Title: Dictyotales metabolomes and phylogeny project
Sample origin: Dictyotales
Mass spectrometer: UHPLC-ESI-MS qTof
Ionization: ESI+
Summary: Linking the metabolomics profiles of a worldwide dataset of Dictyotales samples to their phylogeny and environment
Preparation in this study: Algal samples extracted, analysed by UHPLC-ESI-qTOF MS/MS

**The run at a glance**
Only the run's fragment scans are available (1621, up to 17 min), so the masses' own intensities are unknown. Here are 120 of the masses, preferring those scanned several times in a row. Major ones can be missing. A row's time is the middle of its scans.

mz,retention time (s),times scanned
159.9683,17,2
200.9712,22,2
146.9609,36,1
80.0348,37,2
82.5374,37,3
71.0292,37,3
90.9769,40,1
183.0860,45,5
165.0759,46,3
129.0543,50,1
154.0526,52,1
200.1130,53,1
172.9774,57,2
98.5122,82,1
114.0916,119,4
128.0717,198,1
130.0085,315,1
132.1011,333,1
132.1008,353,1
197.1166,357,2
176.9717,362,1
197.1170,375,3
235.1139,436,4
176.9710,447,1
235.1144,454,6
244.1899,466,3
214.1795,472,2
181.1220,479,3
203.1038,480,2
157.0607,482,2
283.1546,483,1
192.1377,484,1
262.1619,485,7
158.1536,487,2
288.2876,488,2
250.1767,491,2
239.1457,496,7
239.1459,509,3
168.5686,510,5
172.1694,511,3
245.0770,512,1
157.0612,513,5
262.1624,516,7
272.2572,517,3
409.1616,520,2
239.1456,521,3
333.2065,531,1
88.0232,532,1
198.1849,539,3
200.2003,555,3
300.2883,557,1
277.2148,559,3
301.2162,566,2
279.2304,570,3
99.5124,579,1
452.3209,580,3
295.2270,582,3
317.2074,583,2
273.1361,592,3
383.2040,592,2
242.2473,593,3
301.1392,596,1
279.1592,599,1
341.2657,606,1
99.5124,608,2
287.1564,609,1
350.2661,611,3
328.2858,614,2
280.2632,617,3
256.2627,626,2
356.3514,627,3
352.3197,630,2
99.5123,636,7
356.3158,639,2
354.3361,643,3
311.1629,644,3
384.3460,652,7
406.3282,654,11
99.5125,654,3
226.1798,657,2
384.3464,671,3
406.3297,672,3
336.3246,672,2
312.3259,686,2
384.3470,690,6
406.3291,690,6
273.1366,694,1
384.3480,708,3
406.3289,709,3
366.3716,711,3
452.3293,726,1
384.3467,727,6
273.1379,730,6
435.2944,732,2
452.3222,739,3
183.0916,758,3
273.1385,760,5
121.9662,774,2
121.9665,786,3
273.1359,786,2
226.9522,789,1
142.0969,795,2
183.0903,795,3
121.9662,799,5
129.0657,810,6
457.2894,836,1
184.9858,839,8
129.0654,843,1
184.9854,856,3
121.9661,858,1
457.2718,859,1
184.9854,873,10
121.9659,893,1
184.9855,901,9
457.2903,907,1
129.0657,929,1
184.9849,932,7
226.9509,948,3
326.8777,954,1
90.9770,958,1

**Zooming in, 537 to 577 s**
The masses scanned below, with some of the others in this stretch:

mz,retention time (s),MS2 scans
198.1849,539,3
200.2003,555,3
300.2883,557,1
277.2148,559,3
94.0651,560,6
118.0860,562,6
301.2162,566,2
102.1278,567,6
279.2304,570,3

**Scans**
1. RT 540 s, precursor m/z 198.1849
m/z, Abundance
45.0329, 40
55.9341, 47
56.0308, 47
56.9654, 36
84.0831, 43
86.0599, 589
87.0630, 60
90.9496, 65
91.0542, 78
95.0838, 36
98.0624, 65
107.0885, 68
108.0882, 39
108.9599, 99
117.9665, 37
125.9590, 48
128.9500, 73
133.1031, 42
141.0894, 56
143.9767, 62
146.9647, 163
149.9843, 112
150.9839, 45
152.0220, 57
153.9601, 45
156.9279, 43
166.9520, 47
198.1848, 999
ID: Ion formula C12H24NO+; adduct and structure open.

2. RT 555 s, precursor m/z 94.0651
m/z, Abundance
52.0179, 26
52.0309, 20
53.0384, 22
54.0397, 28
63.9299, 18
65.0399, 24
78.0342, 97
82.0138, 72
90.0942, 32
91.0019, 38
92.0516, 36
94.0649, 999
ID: Likely formula C6H7N ([M+H]+, ion C6H8N+).

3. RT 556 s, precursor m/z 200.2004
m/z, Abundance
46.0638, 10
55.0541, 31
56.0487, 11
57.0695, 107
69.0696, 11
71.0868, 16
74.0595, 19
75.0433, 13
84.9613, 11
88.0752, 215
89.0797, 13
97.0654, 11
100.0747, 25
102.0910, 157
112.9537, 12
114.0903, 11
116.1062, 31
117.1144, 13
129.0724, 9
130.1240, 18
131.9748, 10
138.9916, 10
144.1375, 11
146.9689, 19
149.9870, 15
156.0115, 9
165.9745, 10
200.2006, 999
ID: Likely Dodecanamide, CCCCCCCCCCCC(N)=O or a close isomer (C12H25NO, [M+H]+). Class: Fatty Acyls.

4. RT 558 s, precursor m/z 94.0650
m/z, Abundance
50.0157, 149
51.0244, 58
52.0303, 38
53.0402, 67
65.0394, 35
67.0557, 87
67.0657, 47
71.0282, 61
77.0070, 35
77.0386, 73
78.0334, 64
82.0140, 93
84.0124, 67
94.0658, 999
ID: Ion formula C6H8N+; adduct and structure open. A better scan would help confirm this.

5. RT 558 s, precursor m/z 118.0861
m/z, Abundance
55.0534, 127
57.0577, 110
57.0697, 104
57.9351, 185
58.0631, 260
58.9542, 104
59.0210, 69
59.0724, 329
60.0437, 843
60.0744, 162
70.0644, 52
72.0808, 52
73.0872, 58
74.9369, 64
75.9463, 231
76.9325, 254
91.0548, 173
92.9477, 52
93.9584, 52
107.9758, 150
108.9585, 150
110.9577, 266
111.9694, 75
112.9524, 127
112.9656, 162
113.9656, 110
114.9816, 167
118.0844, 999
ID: Low-mass fragments fit 72.0808 C4H10N+, 70.0644 C4H8N+, 60.0437 C2H6NO+, 57.0697 C4H9+, 55.0534 C4H7+.

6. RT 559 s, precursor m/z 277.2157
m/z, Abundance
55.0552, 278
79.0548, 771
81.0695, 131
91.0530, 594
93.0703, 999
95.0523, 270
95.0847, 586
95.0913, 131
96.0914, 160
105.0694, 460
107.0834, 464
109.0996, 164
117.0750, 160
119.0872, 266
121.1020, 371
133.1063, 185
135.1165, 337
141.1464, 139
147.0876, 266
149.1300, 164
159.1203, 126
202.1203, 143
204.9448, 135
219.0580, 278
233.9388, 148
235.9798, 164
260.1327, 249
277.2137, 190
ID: Ion formula C18H29O2+; adduct and structure open.

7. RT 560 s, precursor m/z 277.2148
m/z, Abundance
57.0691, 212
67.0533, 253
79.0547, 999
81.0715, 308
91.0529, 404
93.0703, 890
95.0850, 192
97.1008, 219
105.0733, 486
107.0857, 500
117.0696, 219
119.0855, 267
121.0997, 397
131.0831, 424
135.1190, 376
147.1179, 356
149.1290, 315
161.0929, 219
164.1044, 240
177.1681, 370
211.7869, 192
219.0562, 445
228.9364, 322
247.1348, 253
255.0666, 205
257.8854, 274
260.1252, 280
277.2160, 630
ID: Ion formula C18H29O2+; adduct and structure open.

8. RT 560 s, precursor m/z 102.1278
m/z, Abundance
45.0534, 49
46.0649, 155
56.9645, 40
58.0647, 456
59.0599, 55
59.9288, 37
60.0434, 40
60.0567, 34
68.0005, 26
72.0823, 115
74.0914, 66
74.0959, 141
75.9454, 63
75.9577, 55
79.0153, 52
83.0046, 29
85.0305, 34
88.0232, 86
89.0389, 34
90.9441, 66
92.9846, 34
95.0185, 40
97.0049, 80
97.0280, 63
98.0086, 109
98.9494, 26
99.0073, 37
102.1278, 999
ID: Ion formula C6H16N+; adduct and structure open. A better scan would help confirm this.

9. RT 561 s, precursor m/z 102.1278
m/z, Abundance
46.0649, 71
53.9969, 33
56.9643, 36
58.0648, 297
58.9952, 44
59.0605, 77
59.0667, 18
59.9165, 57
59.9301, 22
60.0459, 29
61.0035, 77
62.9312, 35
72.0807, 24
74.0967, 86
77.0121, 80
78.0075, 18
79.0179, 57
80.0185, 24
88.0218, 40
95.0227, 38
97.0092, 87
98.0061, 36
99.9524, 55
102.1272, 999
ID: Likely formula C6H15N ([M+H]+, ion C6H16N+).

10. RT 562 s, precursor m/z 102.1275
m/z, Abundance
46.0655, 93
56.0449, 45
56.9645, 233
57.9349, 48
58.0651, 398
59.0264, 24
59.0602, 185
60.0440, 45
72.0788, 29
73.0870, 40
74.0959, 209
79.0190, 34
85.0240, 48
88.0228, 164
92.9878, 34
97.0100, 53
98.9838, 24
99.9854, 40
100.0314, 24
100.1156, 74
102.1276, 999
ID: [M+H]+ of C6H15N; best candidate, uncertain: Triethylamine, CCN(CC)CC.

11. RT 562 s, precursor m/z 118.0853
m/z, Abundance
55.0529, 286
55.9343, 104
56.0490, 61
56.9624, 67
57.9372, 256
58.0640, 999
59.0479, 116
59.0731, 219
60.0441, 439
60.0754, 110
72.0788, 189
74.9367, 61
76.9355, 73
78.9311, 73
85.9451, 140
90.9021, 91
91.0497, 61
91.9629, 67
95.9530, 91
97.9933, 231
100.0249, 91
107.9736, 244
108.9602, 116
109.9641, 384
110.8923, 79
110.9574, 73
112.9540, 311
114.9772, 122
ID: Mass differences fit C2H4O2 to 58.0640. Low-mass fragments fit 60.0441 C2H6NO+, 56.0490 C3H6N+.

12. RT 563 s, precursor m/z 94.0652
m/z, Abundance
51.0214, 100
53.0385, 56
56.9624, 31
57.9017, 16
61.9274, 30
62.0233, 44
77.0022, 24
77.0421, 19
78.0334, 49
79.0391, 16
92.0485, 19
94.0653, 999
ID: Ion formula C6H8N+; adduct and structure open. A better scan would help confirm this.

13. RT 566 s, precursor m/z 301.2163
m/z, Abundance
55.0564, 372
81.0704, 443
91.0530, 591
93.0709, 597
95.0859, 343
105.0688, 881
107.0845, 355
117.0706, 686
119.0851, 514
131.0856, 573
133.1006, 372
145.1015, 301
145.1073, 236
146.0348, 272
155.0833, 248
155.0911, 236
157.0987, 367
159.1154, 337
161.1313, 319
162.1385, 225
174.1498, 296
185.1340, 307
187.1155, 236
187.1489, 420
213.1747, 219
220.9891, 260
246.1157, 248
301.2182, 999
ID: Ion formula C20H29O2+; adduct and structure open.

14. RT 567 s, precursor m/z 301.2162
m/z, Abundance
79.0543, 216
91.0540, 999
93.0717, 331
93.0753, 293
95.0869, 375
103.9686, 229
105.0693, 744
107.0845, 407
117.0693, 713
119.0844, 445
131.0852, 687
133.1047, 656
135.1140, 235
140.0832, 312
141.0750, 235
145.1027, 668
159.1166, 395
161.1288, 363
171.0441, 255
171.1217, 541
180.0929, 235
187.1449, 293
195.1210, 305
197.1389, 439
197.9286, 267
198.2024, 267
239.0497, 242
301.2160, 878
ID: Ion formula C20H29O2+; adduct and structure open. Much of the strong signal is not assigned to this ion.

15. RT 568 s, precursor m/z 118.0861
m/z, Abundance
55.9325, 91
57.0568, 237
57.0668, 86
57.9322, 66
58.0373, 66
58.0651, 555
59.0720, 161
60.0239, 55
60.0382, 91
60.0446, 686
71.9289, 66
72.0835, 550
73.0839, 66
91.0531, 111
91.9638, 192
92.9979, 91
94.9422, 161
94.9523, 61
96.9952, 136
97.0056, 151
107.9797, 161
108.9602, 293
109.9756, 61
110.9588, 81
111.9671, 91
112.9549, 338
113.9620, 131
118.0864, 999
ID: Ion formula C5H12NO2+; adduct and structure open.

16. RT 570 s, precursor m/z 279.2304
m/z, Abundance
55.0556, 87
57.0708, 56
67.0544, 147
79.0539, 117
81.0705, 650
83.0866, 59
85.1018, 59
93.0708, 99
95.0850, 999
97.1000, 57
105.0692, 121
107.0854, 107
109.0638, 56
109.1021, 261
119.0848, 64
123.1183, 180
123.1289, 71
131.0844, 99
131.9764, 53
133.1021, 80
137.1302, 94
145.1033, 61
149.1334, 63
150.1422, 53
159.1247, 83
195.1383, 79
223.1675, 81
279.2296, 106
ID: Tentative composition C18H31O2+.

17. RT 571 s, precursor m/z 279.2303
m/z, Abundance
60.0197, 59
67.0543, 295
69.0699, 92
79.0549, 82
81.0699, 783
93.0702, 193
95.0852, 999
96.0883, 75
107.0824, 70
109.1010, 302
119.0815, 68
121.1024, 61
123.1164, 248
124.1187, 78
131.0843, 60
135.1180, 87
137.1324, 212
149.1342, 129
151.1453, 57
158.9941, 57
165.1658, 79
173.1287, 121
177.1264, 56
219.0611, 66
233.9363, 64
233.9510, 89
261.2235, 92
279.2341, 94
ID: Ion formula C18H31O2+; adduct and structure open. Class: Fatty Acyls.

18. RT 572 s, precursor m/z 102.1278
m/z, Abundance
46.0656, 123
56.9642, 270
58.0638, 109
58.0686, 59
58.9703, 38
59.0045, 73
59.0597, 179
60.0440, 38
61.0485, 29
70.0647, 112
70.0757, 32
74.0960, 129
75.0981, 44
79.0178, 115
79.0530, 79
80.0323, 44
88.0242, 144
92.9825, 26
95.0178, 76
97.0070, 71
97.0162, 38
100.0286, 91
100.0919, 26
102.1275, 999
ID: Likely formula C6H15N ([M+H]+, ion C6H16N+).

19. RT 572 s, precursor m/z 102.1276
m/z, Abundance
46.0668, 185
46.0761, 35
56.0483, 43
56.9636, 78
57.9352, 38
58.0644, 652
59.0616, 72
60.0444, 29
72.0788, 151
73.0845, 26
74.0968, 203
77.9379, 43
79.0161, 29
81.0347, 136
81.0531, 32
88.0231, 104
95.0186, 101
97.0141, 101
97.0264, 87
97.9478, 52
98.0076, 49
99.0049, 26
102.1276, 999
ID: Ion formula C6H16N+; adduct and structure open. A better scan would help confirm this.

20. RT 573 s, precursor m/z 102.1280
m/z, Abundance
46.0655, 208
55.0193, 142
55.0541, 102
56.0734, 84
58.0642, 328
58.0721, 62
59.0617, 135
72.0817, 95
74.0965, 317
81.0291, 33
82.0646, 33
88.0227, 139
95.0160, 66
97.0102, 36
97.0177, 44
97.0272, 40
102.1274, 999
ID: [M+H]+ of C6H15N; best candidate, uncertain: Triethylamine, CCN(CC)CC. Class: Organonitrogen compounds. A better scan would help confirm this.
Ranked candidates for C6H15N [M+H]+: Triethylamine, CCN(CC)CC: 61%; other: 39%

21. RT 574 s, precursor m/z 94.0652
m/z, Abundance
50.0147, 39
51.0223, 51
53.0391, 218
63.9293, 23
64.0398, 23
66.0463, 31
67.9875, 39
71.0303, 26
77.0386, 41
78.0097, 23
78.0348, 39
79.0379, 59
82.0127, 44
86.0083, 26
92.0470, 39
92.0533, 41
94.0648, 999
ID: Ion formula C6H8N+; adduct and structure open. A better scan would help confirm this.

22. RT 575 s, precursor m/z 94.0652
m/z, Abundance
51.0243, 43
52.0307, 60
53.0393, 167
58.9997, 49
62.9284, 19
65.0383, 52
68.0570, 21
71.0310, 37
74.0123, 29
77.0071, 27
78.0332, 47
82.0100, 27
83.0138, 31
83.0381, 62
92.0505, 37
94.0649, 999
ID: Ion formula C6H8N+; adduct and structure open.

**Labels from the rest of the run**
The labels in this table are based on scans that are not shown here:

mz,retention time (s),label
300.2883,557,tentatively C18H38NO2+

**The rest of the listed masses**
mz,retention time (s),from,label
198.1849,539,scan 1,probably C12H24NO+
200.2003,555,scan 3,"likely Dodecanamide or an isomer, C12H25NO [M+H]+, usually a lab contaminant"
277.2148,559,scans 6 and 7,probably C18H29O2+
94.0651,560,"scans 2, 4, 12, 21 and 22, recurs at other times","probably C6H7N [M+H]+ (perhaps background, or a peak's tail)"
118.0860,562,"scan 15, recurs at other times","probably C5H12NO2+ (perhaps background, or a peak's tail)"
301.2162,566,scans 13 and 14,probably C20H29O2+
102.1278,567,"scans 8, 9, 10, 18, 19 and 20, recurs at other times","tentatively Triethylamine, C6H15N [M+H]+, usually a lab contaminant (perhaps background, or a peak's tail)"
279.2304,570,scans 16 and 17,tentatively C18H31O2+